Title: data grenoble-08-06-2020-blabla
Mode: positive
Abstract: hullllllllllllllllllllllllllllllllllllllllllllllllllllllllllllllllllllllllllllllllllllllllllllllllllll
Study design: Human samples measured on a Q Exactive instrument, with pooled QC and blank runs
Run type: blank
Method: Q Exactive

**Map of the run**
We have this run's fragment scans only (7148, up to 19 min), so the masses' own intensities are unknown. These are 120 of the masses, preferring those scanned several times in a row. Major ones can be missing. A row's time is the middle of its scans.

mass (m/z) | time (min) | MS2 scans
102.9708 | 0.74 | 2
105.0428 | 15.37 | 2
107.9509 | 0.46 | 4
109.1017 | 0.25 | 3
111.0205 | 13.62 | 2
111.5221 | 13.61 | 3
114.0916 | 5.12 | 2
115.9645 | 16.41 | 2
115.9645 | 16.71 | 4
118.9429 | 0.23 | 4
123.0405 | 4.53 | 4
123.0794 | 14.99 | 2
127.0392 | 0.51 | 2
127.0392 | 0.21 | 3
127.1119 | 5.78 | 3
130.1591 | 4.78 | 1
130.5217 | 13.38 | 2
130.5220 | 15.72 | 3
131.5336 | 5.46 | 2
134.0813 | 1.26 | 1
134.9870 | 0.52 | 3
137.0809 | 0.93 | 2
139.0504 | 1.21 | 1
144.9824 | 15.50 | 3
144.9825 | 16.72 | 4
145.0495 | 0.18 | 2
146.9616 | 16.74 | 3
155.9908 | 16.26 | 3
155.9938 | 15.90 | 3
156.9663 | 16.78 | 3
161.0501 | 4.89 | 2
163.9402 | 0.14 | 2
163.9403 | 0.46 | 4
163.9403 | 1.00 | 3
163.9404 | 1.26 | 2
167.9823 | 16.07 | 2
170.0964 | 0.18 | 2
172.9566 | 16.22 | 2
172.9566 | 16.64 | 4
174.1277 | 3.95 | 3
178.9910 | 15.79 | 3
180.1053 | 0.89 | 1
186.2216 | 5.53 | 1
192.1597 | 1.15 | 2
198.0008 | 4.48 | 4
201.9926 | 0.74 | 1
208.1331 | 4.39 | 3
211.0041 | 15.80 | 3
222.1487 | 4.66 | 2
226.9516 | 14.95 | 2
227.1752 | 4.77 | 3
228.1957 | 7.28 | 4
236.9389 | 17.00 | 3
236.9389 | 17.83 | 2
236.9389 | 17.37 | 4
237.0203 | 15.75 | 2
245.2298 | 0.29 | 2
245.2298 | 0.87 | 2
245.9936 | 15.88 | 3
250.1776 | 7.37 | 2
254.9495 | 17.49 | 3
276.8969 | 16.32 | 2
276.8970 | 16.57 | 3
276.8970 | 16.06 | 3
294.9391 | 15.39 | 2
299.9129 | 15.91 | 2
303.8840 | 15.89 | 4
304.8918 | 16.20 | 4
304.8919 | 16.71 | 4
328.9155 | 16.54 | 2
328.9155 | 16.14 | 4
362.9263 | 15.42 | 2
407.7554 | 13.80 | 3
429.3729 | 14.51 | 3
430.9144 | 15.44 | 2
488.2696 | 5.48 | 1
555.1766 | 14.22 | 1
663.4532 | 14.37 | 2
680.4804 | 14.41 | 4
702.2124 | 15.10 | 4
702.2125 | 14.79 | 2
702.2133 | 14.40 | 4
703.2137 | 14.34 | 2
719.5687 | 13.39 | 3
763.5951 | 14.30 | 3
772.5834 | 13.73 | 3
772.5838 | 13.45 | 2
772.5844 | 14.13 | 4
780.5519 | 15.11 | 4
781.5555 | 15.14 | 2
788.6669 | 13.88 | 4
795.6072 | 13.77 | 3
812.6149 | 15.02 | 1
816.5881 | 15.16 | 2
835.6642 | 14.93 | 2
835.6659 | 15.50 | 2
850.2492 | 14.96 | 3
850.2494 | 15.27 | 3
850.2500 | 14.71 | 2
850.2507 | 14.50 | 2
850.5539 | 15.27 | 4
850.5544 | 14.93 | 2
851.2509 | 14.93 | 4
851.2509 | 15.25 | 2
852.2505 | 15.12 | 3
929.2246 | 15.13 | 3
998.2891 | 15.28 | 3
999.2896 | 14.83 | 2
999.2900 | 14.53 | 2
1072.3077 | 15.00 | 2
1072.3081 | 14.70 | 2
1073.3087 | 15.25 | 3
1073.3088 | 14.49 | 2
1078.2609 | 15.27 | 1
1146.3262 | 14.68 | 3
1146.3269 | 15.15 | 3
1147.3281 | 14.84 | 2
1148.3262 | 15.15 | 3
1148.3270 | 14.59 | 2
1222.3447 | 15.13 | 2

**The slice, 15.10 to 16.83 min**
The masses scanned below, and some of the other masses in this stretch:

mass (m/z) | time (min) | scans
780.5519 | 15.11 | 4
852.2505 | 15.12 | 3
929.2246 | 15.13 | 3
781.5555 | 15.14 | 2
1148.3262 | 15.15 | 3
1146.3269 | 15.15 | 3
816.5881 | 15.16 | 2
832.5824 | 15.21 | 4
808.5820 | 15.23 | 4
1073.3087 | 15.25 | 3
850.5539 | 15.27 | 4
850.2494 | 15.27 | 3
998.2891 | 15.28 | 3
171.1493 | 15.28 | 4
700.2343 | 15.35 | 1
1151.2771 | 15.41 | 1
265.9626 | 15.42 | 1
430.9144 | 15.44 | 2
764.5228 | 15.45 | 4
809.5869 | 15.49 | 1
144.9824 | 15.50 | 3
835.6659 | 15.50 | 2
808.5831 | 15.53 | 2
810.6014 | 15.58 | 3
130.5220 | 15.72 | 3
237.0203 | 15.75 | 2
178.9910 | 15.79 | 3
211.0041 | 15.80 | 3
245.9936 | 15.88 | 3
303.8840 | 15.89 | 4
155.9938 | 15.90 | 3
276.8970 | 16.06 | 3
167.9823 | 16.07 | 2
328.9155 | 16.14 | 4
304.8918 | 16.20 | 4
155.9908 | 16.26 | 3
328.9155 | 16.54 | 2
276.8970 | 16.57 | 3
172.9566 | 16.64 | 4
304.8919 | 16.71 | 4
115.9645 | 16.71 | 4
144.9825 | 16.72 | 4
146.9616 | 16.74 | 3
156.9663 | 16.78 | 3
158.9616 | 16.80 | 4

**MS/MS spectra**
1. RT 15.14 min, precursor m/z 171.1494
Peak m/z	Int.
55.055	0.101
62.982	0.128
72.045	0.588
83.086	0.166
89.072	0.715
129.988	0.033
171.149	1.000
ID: Likely 3-Cyclohexyl-1,1-dimethylurea, CN(C)C(=O)NC1CCCCC1 (C9H18N2O, [M+H]+). (p = 0.72).
Assigned peaks: 55.055 C4H7+ (loss of C5H12N2O); 72.045 C3H6NO+ (loss of C6H13N); 83.086 C6H11+ from *C1CCCCC1; 89.072 C3H9N2O+ (loss of C6H10); 171.149 precursor
Candidates for C9H18N2O [M+H]+, with the chance of each: 3-Cyclohexyl-1,1-dimethylurea, CN(C)C(=O)NC1CCCCC1 (72%); none of these (28%)

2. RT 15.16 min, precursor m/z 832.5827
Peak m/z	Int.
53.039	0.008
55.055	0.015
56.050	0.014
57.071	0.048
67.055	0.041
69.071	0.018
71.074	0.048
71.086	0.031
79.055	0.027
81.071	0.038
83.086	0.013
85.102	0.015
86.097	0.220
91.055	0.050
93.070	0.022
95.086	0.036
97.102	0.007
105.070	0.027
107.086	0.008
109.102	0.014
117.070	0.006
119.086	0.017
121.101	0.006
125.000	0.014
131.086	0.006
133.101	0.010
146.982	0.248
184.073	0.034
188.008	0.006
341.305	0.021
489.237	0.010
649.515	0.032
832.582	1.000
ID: C46H84NNaO8P+; most likely C46H84NO8P as [M+Na]+. No structure assigned. (p = 0.84). Class: Glycerophospholipids.
Assigned peaks: 55.055 C4H7+; 56.050 C3H6N+; 57.071 C4H9+; 67.055 C5H7+; 69.071 C5H9+; 71.086 C5H11+; 79.055 C6H7+; 81.071 C6H9+; 83.086 C6H11+; 85.102 C6H13+; 86.097 C5H12N+; 91.055 C7H7+; 93.070 C7H9+; 95.086 C7H11+; 105.070 C8H9+; 109.102 C8H13+; 119.086 C9H11+; 146.982 C2H5NaO4P+; 341.305 C21H41O3+; 832.582 precursor

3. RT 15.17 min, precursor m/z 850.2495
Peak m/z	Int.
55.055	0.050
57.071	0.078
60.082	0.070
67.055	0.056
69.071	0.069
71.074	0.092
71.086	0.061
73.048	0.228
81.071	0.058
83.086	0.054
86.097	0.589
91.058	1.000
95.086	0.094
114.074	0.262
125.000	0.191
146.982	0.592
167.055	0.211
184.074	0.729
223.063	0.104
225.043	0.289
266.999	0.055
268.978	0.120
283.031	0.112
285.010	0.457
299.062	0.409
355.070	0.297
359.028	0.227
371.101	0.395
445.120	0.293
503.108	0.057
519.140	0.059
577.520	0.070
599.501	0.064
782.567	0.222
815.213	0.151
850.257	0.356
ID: No confident match or formula.

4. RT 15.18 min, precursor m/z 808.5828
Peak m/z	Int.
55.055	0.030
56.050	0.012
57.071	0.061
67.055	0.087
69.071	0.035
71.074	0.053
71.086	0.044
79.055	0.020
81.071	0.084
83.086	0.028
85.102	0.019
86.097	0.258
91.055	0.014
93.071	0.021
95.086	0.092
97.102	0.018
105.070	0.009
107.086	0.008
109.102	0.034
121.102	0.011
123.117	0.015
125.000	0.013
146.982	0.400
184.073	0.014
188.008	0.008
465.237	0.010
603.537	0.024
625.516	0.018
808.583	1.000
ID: Ion formula probably C44H84NNaO8P+. (p = 0.81). Class: Glycerophospholipids.
Assigned peaks: 55.055 C4H7+; 57.071 C4H9+; 67.055 C5H7+; 69.071 C5H9+; 71.086 C5H11+; 79.055 C6H7+; 81.071 C6H9+; 83.086 C6H11+; 85.102 C6H13+; 86.097 C5H12N+; 93.071 C7H9+; 95.086 C7H11+; 97.102 C7H13+; 109.102 C8H13+; 146.982 C2H5NaO4P+; 603.537 C39H71O4+; 808.583 precursor

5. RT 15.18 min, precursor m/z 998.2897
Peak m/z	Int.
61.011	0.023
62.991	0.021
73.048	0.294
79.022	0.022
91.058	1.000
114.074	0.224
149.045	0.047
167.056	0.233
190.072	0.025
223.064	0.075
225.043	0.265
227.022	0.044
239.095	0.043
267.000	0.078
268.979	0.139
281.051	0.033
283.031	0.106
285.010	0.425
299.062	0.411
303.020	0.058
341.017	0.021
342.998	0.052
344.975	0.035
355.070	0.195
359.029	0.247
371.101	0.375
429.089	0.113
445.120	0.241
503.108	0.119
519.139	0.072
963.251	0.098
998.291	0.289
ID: Likely siloxane background ion. (p = 0.95)

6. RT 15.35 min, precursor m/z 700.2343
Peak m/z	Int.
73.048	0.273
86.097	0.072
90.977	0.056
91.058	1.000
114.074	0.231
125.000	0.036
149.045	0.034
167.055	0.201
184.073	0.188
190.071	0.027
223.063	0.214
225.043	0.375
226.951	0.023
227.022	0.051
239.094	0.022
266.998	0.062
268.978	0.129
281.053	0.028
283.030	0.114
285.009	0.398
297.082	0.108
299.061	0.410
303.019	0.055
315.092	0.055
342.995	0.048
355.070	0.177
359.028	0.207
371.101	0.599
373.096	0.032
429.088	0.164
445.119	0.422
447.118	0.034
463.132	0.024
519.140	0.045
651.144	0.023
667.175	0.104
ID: Likely siloxane background ion. (p = 0.95)

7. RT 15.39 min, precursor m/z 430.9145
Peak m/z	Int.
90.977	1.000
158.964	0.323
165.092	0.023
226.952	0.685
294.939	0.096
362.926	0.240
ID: Likely salt cluster ion. (p = 0.80)

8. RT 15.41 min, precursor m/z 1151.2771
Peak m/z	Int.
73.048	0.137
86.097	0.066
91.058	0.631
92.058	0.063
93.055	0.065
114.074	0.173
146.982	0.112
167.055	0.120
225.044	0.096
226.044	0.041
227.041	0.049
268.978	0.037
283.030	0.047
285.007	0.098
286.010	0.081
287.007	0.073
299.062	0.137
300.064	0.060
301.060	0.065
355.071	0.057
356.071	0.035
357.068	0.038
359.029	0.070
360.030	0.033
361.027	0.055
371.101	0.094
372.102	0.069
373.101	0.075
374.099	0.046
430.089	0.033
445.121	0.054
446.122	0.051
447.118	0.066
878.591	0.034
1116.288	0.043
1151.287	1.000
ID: Unknown.

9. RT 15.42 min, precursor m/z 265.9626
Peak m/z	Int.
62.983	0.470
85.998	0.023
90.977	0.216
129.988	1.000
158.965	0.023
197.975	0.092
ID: Likely inorganic or metal-containing ion. (p = 0.80)

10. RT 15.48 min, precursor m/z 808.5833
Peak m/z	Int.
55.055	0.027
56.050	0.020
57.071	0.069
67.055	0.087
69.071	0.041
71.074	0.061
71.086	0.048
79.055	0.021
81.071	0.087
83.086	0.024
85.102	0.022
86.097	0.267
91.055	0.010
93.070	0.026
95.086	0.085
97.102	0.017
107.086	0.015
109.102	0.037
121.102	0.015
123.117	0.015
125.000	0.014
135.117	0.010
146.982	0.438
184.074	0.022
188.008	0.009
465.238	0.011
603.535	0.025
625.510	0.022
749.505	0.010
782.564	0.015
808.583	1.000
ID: Ion formula probably C44H84NNaO8P+. (p = 0.81). Class: Glycerophospholipids.
Assigned peaks: 55.055 C4H7+; 56.050 C3H6N+; 57.071 C4H9+; 67.055 C5H7+; 69.071 C5H9+; 71.086 C5H11+; 79.055 C6H7+; 81.071 C6H9+; 83.086 C6H11+; 85.102 C6H13+; 86.097 C5H12N+; 93.070 C7H9+; 95.086 C7H11+; 109.102 C8H13+; 146.982 C2H5NaO4P+; 808.583 precursor

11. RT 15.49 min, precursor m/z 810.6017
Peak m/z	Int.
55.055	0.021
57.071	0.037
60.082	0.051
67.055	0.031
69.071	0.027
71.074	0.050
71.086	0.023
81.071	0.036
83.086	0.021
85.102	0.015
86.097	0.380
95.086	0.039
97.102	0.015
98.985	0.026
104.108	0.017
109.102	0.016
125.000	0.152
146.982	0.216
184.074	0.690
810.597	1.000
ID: Not annotated.

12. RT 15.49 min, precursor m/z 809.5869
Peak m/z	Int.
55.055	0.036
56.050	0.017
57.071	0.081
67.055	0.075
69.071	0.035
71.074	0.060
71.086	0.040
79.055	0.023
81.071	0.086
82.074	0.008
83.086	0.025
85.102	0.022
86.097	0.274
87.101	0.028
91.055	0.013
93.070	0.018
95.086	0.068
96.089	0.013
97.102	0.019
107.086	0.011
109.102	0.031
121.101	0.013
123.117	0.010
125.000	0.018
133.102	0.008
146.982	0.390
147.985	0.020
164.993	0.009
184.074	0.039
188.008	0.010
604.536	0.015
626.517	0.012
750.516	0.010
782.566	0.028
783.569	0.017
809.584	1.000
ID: A weak lead: PC 36:2, C44H84NO8P, [M+Na]+. The selected precursor is its M+1 isotope peak. (p = 0.68)

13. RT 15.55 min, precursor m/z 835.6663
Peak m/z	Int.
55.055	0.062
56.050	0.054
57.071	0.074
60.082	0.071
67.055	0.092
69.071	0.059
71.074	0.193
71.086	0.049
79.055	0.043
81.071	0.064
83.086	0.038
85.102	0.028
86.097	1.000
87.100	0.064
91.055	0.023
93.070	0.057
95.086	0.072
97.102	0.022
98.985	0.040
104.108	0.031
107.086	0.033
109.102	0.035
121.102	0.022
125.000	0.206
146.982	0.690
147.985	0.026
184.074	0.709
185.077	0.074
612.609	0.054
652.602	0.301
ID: C47H93N2NaO6P+; most likely C47H93N2O6P as [M+Na]+. No structure assigned. (p = 0.90). Class: Sphingolipids.
Assigned peaks: 55.055 C4H7+; 56.050 C3H6N+; 57.071 C4H9+; 60.082 C3H10N+; 67.055 C5H7+; 69.071 C5H9+; 71.086 C5H11+; 79.055 C6H7+; 81.071 C6H9+; 86.097 C5H12N+; 93.070 C7H9+; 95.086 C7H11+; 146.982 C2H5NaO4P+; 652.602 C42H79NNaO2+ (loss of C5H14NO4P)

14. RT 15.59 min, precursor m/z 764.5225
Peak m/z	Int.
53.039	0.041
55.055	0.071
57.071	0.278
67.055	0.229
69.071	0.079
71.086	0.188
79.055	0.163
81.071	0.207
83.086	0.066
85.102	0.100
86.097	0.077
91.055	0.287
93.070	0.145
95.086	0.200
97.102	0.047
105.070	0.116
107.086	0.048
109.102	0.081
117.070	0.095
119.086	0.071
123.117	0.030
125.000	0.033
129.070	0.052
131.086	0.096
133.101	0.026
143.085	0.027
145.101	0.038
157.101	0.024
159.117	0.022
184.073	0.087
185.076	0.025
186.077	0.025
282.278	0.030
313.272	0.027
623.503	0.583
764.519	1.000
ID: Level 4: C43H75NO8P+.
Assigned peaks: 53.039 C4H5+; 55.055 C4H7+; 57.071 C4H9+; 67.055 C5H7+; 69.071 C5H9+; 71.086 C5H11+; 79.055 C6H7+; 81.071 C6H9+; 83.086 C6H11+; 85.102 C6H13+; 86.097 C5H12N+; 91.055 C7H7+; 93.070 C7H9+; 95.086 C7H11+; 97.102 C7H13+; 105.070 C8H9+; 107.086 C8H11+; 109.102 C8H13+; 117.070 C9H9+; 119.086 C9H11+; 123.117 C9H15+; 125.000 C2H6O4P+; 129.070 C10H9+; 131.086 C10H11+; 133.101 C10H13+; 143.085 C11H11+; 145.101 C11H13+; 157.101 C12H13+; 184.073 C5H15NO4P+; 764.519 precursor

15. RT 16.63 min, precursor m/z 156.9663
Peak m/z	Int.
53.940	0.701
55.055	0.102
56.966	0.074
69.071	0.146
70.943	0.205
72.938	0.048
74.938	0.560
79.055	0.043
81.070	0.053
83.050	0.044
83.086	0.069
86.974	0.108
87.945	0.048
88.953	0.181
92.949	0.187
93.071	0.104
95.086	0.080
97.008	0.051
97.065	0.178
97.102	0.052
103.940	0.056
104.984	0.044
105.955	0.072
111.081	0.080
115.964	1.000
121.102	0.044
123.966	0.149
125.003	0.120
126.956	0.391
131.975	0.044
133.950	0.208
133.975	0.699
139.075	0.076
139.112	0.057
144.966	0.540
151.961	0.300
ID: Likely inorganic or metal-containing ion. (p = 0.80)

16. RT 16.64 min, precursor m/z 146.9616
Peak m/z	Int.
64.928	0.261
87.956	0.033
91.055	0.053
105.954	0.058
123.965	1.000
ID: Likely inorganic or metal-containing ion. (p = 0.80)

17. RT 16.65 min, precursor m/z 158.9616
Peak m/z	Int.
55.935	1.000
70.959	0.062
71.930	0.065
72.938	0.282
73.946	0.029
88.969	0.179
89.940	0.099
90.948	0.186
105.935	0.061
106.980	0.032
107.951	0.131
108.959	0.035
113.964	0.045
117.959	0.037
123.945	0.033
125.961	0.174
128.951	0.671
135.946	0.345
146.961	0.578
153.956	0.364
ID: Likely salt cluster ion. (p = 0.80)

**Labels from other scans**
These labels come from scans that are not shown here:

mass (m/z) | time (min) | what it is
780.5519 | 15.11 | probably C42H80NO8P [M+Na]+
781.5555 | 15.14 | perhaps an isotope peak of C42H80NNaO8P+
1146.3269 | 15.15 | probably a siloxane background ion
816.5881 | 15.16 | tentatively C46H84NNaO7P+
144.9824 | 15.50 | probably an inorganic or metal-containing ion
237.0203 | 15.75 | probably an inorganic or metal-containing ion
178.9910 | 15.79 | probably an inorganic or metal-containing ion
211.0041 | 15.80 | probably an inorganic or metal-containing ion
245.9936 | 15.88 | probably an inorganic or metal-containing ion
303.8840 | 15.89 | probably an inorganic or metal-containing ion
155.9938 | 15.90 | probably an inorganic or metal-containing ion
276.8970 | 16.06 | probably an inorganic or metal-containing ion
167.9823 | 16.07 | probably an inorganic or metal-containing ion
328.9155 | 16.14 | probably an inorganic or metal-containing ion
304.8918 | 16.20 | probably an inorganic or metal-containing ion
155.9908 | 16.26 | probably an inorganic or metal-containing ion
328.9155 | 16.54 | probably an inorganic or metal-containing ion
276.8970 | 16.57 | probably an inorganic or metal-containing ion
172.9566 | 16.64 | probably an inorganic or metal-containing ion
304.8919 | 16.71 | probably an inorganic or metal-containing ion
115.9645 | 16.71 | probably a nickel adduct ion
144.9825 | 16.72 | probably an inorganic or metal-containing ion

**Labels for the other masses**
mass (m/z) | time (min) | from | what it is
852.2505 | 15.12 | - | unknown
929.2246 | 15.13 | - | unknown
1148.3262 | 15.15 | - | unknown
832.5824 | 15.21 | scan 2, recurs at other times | probably C46H84NO8P [M+Na]+ (perhaps background, or a peak's tail)
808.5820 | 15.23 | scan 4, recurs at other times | tentatively C44H84NNaO8P+ (perhaps background, or a peak's tail)
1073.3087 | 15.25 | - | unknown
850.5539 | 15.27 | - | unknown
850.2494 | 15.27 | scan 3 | unknown
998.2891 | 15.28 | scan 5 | probably a siloxane background ion
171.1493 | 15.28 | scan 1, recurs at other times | likely 3-Cyclohexyl-1,1-dimethylurea, C9H18N2O [M+H]+ (perhaps background, or a peak's tail)
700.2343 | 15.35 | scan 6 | probably a siloxane background ion
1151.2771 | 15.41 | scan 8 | unknown
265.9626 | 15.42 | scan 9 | probably an inorganic or metal-containing ion
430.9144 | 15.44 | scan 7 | probably a salt cluster ion
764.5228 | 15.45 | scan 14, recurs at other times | C43H75NO8P+ (perhaps background, or a peak's tail)
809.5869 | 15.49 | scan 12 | perhaps an isotope peak of C44H84NNaO8P+
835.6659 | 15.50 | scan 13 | probably C47H93N2O6P [M+Na]+
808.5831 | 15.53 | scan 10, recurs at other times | tentatively C44H84NNaO8P+ (perhaps background, or a peak's tail)
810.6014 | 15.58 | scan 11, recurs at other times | unknown (perhaps background, or a peak's tail)
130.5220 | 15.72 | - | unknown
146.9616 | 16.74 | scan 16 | probably an inorganic or metal-containing ion
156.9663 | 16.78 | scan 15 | probably an inorganic or metal-containing ion
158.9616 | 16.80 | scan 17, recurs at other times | probably a salt cluster ion (perhaps background, or a peak's tail)